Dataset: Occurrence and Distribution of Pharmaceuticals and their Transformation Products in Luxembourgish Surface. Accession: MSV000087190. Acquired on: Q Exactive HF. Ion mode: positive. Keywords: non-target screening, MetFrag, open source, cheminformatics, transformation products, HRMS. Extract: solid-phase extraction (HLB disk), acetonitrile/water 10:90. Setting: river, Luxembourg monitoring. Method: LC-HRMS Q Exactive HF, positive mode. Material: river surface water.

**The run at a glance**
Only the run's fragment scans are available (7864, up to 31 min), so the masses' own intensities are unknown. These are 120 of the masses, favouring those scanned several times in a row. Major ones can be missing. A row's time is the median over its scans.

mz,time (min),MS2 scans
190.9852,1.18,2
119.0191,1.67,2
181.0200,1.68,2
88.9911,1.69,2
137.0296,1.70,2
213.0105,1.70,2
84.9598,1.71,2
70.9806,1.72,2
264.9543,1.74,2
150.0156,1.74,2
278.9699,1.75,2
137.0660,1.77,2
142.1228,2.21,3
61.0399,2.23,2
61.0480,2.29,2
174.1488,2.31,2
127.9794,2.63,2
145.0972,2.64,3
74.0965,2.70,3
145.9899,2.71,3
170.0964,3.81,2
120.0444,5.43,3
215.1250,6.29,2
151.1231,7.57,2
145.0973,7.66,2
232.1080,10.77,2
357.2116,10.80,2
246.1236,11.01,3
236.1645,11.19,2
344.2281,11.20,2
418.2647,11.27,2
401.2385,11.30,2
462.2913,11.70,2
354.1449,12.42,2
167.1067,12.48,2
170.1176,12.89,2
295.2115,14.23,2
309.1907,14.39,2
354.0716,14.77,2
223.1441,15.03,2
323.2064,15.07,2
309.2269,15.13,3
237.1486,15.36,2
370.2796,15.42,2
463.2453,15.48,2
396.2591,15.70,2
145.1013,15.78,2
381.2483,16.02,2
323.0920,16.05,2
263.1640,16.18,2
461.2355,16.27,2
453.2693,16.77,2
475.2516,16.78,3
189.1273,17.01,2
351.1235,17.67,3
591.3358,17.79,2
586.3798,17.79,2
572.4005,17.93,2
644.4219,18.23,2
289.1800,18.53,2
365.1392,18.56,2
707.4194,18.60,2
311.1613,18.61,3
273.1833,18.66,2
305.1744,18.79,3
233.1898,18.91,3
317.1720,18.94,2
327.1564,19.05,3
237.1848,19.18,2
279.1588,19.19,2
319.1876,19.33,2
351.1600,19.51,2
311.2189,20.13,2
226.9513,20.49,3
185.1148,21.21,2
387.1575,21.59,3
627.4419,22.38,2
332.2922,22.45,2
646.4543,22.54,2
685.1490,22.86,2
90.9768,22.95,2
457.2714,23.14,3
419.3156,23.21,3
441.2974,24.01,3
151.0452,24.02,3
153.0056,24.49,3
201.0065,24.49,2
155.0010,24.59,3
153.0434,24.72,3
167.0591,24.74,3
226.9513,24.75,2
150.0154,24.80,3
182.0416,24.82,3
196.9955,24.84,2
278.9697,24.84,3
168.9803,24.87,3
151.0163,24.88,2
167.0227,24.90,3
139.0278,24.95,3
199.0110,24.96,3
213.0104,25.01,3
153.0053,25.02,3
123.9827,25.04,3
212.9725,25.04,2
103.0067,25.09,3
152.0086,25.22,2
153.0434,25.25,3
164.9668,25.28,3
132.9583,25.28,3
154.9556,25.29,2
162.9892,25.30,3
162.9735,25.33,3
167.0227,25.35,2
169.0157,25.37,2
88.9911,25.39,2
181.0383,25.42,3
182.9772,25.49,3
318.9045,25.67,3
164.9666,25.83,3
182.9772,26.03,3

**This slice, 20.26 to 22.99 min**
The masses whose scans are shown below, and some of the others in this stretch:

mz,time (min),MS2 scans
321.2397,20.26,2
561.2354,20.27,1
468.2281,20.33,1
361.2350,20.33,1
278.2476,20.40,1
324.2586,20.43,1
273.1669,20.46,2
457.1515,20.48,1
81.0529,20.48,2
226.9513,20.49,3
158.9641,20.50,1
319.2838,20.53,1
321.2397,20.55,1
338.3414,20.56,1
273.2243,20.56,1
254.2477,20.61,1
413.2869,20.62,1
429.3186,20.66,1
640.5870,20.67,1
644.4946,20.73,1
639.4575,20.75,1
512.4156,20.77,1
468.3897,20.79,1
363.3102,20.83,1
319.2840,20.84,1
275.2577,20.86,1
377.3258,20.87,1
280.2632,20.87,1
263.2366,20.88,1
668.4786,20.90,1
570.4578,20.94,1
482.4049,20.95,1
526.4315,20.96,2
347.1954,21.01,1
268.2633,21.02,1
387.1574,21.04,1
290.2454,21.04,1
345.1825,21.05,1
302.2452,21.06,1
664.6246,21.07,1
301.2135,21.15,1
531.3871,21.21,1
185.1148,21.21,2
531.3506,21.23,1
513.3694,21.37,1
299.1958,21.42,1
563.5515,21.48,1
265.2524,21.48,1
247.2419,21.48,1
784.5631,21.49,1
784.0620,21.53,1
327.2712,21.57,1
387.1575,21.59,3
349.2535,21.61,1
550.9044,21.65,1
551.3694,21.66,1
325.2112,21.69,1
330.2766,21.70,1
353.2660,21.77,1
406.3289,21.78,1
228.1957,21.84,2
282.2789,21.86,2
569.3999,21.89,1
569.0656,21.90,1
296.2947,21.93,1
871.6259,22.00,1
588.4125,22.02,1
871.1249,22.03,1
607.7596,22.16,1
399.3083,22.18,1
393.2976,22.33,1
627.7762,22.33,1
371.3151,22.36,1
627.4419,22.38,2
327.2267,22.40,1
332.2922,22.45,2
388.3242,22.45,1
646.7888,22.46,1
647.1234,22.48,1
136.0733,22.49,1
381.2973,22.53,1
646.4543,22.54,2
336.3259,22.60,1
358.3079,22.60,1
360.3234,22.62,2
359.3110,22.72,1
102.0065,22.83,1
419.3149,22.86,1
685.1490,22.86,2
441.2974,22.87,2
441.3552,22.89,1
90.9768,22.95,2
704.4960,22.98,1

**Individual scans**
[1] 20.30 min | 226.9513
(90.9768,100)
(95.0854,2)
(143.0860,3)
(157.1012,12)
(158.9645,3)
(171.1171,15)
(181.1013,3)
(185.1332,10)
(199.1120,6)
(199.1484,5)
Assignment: Reads as salt cluster ion. Estimated probability 0.97.

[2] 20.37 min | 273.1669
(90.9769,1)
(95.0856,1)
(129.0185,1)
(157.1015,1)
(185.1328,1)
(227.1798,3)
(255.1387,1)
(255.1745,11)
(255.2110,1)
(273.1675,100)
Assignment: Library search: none. No formula scored well. Low-mass fragments fit 157.1015 C12H13+, 95.0856 C7H11+.

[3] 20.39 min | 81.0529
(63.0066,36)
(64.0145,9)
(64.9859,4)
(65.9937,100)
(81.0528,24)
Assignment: Best ion formula, uncertain: C5H6N+. What was isolated is the M+1 isotope of that ion.

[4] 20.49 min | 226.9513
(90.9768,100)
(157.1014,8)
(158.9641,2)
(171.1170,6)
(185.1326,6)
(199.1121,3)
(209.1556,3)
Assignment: Reads as salt cluster ion. Estimated probability 0.97.

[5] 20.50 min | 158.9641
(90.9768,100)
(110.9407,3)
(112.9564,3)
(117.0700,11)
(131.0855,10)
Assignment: Reads as salt cluster ion. Estimated probability 0.80.

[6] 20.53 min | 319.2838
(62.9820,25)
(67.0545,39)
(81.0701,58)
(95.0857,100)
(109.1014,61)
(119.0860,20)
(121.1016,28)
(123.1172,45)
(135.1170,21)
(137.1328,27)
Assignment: Likely formula C18H38O4 ([M+H]+, ion C18H39O4+). Estimated probability 0.81.
Assigned peaks:
  137.1328: C10H17+
  135.1170: C10H15+
  123.1172: C9H15+
  121.1016: C9H13+
  119.0860: C9H11+
  109.1014: C8H13+
  95.0857: C7H11+
  81.0701: C6H9+
  67.0545: C5H7+

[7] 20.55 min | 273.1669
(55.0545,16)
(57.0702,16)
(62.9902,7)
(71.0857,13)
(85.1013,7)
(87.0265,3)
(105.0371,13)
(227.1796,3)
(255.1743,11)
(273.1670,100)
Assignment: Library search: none. No formula scored well. Low-mass fragments fit 85.1013 C6H13+, 71.0857 C5H11+, 57.0702 C4H9+, 55.0545 C4H7+.

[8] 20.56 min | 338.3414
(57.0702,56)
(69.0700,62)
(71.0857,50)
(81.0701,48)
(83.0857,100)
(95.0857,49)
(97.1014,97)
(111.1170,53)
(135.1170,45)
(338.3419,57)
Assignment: Likely formula C22H43NO ([M+H]+, ion C22H44NO+). Estimated probability 0.95. Class: Fatty Acyls.
Assigned peaks:
  338.3419: C22H44NO+ precursor
  135.1170: C10H15+
  111.1170: C8H15+
  97.1014: C7H13+
  95.0857: C7H11+
  83.0857: C6H11+
  81.0701: C6H9+
  71.0857: C5H11+
  69.0700: C5H9+
  57.0702: C4H9+

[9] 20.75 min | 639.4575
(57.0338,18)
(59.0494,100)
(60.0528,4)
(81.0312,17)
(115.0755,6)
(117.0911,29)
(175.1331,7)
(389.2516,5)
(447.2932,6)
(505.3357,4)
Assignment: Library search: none. No formula scored well. Low-mass fragments fit 117.0911 C6H13O2+, 115.0755 C6H11O2+, 59.0494 C3H7O+, 57.0338 C3H5O+.

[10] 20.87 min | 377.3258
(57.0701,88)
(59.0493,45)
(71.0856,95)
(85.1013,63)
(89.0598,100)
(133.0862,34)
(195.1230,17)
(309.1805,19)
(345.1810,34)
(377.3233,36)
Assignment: Tentatively 2-[2-[2-(2-tridecoxyethoxy)ethoxy]ethoxy]ethanol, CCCCCCCCCCCCCOCCOCCOCCOCCO or a related isomer (C21H44O5, [M+H]+). Estimated probability 0.51. Class: Organooxygen compounds.
Assigned peaks:
  377.3233: C21H45O5+ precursor
  195.1230: C8H19O5+
  85.1013: C6H13+
  71.0856: C5H11+
  59.0493: C3H7O+
  57.0701: C4H9+
Ranked candidates for C21H44O5 [M+H]+:
  2-[2-[2-(2-tridecoxyethoxy)ethoxy]ethoxy]ethanol, CCCCCCCCCCCCCOCCOCCOCCOCCO 0.35
  none of these 0.65

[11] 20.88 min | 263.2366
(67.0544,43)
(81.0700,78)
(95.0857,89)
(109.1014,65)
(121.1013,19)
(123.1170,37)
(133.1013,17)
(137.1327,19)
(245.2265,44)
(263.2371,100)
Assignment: Ion formula C18H31O+; adduct and structure open. Estimated probability 1.00.
Assigned peaks:
  263.2371: C18H31O+ precursor
  245.2265: C18H29+ loss of H2O
  137.1327: C10H17+
  133.1013: C10H13+
  123.1170: C9H15+
  121.1013: C9H13+
  109.1014: C8H13+
  95.0857: C7H11+
  81.0700: C6H9+
  67.0544: C5H7+

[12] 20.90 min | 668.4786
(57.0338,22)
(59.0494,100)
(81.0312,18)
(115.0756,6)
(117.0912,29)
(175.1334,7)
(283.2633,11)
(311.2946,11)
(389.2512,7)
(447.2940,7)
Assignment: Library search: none. No formula scored well. Low-mass fragments fit 117.0912 C6H13O2+, 115.0756 C6H11O2+, 59.0494 C3H7O+, 57.0338 C3H5O+.

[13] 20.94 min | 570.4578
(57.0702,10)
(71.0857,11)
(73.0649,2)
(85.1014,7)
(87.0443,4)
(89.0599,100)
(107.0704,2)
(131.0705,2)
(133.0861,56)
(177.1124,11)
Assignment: Likely formula C29H60O9 ([M+NH4]+, ion C29H64NO9+). Estimated probability 0.93.
Assigned peaks:
  177.1124: C8H17O4+
  133.0861: C6H13O3+
  89.0599: C4H9O2+
  87.0443: C4H7O2+
  85.1014: C6H13+
  71.0857: C5H11+
  57.0702: C4H9+
Ranked candidates for C29H60O9 [M+NH4]+:
  CCCCCCCCCCCC(C)OCCOCCOCCOCCOCCOCCOCCOCCO 0.26
  CCCCCCCCCCCCCOCCOCCOCCOCCOCCOCCOCCOCCO 0.14
  CCCCCCCCCCC(CC)OCCOCCOCCOCCOCCOCCOCCOCCO (in silico) 0.04
  CCCCCCC(CCCCCC)OCCOCCOCCOCCOCCOCCOCCOCCO (in silico) 0.03
  none of these 0.53

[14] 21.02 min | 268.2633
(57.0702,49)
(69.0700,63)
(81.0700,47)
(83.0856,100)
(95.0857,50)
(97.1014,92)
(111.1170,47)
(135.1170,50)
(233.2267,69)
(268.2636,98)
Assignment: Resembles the [M+H]+ spectrum of FA 18:1 amide (m/z 282.2791); the precursor differs by -CH2. So [M+H]+ of C17H33NO. Most simply one CH2 fewer (demethylated form or lower homolog), position undetermined.
Assigned peaks:
  268.2636: C17H34NO+ precursor
  233.2267: C17H29+ loss of H2O + NH3
  135.1170: C10H15+
  111.1170: C8H15+
  97.1014: C7H13+
  95.0857: C7H11+
  83.0856: C6H11+
  81.0700: C6H9+
  69.0700: C5H9+
  57.0702: C4H9+

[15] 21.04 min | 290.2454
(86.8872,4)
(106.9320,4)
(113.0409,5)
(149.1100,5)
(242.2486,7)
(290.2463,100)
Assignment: Appears at about the same time as scan 14, and together they fit one molecule, C17H33NO, as [M+H]+ there and [M+Na]+ here. The ion is then C17H33NNaO+.

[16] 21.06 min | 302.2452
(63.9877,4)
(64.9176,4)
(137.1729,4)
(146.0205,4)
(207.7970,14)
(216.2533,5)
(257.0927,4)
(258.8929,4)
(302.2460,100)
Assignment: Ion formula C18H33NNaO+; adduct and structure open. Another ion of the same compound would help confirm this.

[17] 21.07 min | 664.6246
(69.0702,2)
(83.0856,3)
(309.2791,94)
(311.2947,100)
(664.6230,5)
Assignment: Ion formula C42H82NO4+; adduct and structure open. Estimated probability 0.98.
Assigned peaks:
  664.6230: C42H82NO4+ precursor
  311.2947: C20H39O2+
  309.2791: C20H37O2+

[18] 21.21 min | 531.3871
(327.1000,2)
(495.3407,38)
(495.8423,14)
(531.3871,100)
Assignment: Ion formula C27H56NaO8+; adduct and structure open. Another ion of the same compound would help confirm this.

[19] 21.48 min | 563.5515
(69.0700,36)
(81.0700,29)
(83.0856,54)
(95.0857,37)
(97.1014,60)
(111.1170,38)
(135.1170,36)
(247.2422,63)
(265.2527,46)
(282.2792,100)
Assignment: Ion formula C36H71N2O2+; adduct and structure open. Estimated probability 1.00.
Assigned peaks:
  282.2792: C18H36NO+
  265.2527: C18H33O+
  247.2422: C18H31+
  135.1170: C10H15+
  111.1170: C8H15+
  97.1014: C7H13+
  95.0857: C7H11+
  83.0856: C6H11+
  81.0700: C6H9+
  69.0700: C5H9+

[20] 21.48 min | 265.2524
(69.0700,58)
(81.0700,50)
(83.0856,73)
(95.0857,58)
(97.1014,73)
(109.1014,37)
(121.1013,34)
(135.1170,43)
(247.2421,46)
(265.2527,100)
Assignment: Ion formula C18H33O+; adduct and structure open. Estimated probability 1.00.
Assigned peaks:
  265.2527: C18H33O+ precursor
  247.2421: C18H31+ loss of H2O
  135.1170: C10H15+
  121.1013: C9H13+
  109.1014: C8H13+
  97.1014: C7H13+
  95.0857: C7H11+
  83.0856: C6H11+
  81.0700: C6H9+
  69.0700: C5H9+

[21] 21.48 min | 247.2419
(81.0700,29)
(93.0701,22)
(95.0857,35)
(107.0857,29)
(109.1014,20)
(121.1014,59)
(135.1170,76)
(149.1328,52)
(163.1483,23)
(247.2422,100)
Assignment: Ion formula C18H31+; adduct and structure open. Estimated probability 1.00.
Assigned peaks:
  247.2422: C18H31+ precursor
  163.1483: C12H19+ loss of C6H12
  149.1328: C11H17+ loss of C7H14
  135.1170: C10H15+
  121.1014: C9H13+
  109.1014: C8H13+
  107.0857: C8H11+
  95.0857: C7H11+
  93.0701: C7H9+
  81.0700: C6H9+

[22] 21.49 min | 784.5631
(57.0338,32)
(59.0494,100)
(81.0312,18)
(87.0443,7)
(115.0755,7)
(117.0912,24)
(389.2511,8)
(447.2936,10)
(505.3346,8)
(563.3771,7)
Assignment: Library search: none. No formula scored well. Low-mass fragments fit 117.0912 C6H13O2+, 115.0755 C6H11O2+, 87.0443 C4H7O2+, 59.0494 C3H7O+, 57.0338 C3H5O+.

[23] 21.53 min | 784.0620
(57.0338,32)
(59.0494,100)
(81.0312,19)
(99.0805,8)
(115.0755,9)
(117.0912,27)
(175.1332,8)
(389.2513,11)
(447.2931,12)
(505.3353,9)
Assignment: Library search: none. No formula scored well. Low-mass fragments fit 117.0912 C6H13O2+, 115.0755 C6H11O2+, 99.0805 C6H11O+, 59.0494 C3H7O+, 57.0338 C3H5O+.

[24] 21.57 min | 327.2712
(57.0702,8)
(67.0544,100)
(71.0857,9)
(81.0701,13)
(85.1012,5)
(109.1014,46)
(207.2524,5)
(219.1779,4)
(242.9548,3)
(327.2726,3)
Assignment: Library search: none. Candidate ion formulas, none certain: C20H39OS+, score 0.48. Low-mass fragments fit 109.1014 C8H13+, 85.1012 C6H13+, 81.0701 C6H9+, 71.0857 C5H11+, 67.0544 C5H7+, 57.0702 C4H9+.

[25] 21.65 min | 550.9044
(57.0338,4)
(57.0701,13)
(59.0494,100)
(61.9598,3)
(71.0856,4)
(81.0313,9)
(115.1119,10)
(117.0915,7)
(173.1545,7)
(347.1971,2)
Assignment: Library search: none. No formula scored well. Low-mass fragments fit 117.0915 C6H13O2+, 115.1119 C7H15O+, 59.0494 C3H7O+, 57.0701 C4H9+.

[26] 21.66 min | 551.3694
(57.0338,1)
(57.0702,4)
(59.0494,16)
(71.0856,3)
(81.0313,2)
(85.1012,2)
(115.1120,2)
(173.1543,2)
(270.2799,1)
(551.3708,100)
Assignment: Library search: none. Candidate ion formulas, none certain: C30H51N2O7+, score 0.67. If C30H51N2O7+: peaks explained: 270.2799 C17H36NO+, 173.1543 C10H21O2+, 115.1120 C7H15O+, 85.1012 C6H13+, 71.0856 C5H11+, 59.0494 C3H7O+, 57.0702 C4H9+, 57.0338 C3H5O+.

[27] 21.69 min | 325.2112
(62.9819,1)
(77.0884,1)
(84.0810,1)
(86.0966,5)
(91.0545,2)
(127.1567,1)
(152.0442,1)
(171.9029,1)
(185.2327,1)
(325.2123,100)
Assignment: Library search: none. No formula scored well. Low-mass fragments fit 91.0545 C7H7+, 86.0966 C5H12N+, 84.0810 C5H10N+.

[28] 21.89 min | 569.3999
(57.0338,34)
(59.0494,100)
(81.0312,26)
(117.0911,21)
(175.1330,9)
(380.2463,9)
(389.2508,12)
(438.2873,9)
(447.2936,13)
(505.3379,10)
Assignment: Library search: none. No formula scored well. Low-mass fragments fit 117.0911 C6H13O2+, 59.0494 C3H7O+, 57.0338 C3H5O+.

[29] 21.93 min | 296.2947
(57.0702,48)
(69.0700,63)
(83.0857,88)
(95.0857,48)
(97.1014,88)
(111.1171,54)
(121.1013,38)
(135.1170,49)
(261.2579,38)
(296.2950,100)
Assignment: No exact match. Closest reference: FA 18:1 amide ([M+H]+ 282.2791), shifted by +14.0157 (+CH2). Formula C19H37NO, [M+H]+. Most simply one more CH2 (methylated form or homolog), position undetermined.
Assigned peaks:
  296.2950: C19H38NO+ precursor
  261.2579: C19H33+ loss of H2O + NH3
  135.1170: C10H15+
  121.1013: C9H13+
  111.1171: C8H15+
  97.1014: C7H13+
  95.0857: C7H11+
  83.0857: C6H11+
  69.0700: C5H9+
  57.0702: C4H9+

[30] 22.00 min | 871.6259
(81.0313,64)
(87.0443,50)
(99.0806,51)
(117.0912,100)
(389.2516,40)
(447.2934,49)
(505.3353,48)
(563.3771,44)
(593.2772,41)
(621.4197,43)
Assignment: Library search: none. No formula scored well. Low-mass fragments fit 117.0912 C6H13O2+, 99.0806 C6H11O+, 87.0443 C4H7O2+.

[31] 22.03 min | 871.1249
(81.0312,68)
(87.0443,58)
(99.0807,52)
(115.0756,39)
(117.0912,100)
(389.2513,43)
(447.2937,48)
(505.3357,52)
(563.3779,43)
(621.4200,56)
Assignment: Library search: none. No formula scored well. Low-mass fragments fit 117.0912 C6H13O2+, 115.0756 C6H11O2+, 99.0807 C6H11O+, 87.0443 C4H7O2+.

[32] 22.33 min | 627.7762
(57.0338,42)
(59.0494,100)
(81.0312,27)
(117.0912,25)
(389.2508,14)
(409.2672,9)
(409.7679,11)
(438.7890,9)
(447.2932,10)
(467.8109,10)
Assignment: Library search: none. No formula scored well. Low-mass fragments fit 117.0912 C6H13O2+, 59.0494 C3H7O+, 57.0338 C3H5O+.

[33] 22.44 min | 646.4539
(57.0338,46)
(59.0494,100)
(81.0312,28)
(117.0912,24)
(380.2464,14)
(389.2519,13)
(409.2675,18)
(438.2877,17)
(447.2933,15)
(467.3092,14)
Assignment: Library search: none. No formula scored well. Low-mass fragments fit 117.0912 C6H13O2+, 59.0494 C3H7O+, 57.0338 C3H5O+.

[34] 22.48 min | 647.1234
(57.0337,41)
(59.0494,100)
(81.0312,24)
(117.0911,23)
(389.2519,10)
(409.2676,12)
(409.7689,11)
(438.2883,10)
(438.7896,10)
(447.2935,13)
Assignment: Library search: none. No formula scored well. Low-mass fragments fit 117.0911 C6H13O2+, 59.0494 C3H7O+, 57.0337 C3H5O+.

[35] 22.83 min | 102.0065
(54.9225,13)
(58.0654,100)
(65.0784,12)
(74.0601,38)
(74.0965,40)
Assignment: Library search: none. No formula scored well.

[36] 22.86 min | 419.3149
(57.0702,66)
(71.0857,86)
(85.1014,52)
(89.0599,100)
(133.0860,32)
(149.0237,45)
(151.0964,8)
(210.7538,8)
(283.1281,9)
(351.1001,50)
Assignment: Likely formula C26H42O4 ([M+H]+, ion C26H43O4+). Estimated probability 0.91.
Assigned peaks:
  151.0964: C6H15O4+
  149.0237: C8H5O3+
  85.1014: C6H13+
  71.0857: C5H11+
  57.0702: C4H9+

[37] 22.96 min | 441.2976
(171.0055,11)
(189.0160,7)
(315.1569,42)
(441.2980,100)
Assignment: Appears at about the same time as scan 36, and the two masses fit one molecule, C26H42O4, as [M+H]+ there and [M+Na]+ here. Tentatively Diisononyl phthalate, CC(C)CCCCCCOC(=O)c1ccccc1C(=O)OCCCCCCC(C)C or a related isomer (C26H42O4, [M+Na]+). Estimated probability 0.64.
Assigned peaks:
  441.2980: C26H42NaO4+ precursor
  315.1569: C17H24NaO4+
  189.0160: C8H6NaO4+

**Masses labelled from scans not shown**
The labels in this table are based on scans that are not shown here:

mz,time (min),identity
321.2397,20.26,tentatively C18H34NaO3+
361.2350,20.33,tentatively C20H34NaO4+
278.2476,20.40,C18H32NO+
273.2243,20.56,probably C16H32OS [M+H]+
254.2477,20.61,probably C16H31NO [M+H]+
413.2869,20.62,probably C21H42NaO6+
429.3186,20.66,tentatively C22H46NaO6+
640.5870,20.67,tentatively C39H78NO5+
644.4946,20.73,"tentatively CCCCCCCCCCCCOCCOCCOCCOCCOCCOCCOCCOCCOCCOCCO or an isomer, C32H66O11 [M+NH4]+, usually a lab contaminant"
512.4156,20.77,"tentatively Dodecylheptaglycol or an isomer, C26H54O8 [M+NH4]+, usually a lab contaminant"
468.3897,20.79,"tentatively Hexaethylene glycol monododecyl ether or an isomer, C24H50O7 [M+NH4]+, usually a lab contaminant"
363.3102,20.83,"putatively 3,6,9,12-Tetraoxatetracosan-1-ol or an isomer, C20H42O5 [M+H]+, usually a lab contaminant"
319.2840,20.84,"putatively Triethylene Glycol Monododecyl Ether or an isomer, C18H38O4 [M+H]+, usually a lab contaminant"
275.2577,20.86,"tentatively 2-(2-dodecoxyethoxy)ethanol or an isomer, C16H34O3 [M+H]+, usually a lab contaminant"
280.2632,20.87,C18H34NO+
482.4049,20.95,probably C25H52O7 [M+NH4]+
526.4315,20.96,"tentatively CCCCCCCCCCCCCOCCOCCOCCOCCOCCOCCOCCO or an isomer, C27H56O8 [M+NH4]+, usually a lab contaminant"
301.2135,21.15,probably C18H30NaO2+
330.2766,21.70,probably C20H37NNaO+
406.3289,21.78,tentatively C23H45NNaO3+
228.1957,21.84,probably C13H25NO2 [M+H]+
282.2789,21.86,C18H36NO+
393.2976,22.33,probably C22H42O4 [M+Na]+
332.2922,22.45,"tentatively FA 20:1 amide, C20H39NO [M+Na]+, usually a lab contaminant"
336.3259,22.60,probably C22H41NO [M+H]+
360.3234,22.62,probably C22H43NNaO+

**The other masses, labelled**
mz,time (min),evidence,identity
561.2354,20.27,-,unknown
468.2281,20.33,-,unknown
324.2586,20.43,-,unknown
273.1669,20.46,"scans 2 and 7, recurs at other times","unknown (perhaps background, or a peak's tail)"
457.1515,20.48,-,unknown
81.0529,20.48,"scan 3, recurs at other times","perhaps an isotope peak of C5H6N+ (perhaps background, or a peak's tail)"
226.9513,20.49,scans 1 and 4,probably a salt cluster ion
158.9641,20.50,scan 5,probably a salt cluster ion
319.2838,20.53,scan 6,probably C18H38O4 [M+H]+
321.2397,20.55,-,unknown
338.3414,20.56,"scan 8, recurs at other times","probably C22H43NO [M+H]+ (perhaps background, or a peak's tail)"
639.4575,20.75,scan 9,unknown
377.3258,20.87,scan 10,"tentatively 2-[2-[2-(2-tridecoxyethoxy)ethoxy]ethoxy]ethanol or an isomer, C21H44O5 [M+H]+, usually a lab contaminant"
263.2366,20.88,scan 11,C18H31O+
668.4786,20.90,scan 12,unknown
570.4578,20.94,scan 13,probably C29H60O9 [M+NH4]+
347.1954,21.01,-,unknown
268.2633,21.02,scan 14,probably C17H33NO [M+H]+
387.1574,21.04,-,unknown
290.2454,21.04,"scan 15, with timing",probably [M+Na]+ of the molecule that gives 268.2633 (C17H33NO)
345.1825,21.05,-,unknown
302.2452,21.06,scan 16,probably C18H33NNaO+
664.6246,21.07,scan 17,C42H82NO4+
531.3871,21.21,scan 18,probably C27H56NaO8+
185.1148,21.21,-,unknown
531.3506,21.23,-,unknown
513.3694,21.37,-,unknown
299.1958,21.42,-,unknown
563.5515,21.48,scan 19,C36H71N2O2+
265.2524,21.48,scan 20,C18H33O+
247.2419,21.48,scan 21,C18H31+
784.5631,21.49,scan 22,unknown
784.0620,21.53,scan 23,unknown
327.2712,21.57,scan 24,unknown
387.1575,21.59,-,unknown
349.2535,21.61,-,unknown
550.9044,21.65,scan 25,unknown
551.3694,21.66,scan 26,unknown
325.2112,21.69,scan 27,unknown
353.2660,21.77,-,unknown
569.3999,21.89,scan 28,unknown
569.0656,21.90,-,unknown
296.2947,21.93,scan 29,probably C19H37NO [M+H]+
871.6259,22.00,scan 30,unknown
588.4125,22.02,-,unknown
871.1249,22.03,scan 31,unknown
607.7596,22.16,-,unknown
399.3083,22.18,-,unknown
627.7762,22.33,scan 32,unknown
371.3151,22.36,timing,probably [M+H]+ of the molecule that gives 393.2976 (C22H42O4)
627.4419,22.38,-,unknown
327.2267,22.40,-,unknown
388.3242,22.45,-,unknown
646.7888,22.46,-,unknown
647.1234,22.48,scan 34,unknown
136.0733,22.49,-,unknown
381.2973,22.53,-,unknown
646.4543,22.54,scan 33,unknown
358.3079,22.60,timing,probably [M+Na]+ of the molecule that gives 336.3259 (C22H41NO)
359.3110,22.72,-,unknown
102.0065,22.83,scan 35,unknown
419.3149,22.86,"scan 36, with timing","probably [M+H]+ of the molecule that gives 441.2974 (tentatively Diisononyl phthalate or an isomer), usually a lab contaminant"
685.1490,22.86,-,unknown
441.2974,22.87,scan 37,"tentatively Diisononyl phthalate or an isomer, C26H42O4 [M+Na]+, usually a lab contaminant"
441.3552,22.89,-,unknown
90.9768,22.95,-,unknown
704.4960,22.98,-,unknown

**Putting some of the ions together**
- At 21.02 min, 2 masses probably come from one molecule, C17H33NO: 268.2633 [M+H]+ and 290.2454 [M+Na]+.
- At 22.33 min, 2 masses probably come from one molecule, C22H42O4: 393.2976 [M+Na]+ and 371.3151 [M+H]+.
- At 22.60 min, 2 masses probably come from one molecule, C22H41NO: 336.3259 [M+H]+ and 358.3079 [M+Na]+.
- At 22.87 min, 2 masses probably come from one molecule, tentatively Diisononyl phthalate or an isomer (C26H42O4), usually a lab contaminant: 441.2974 [M+Na]+ and 419.3149 [M+H]+.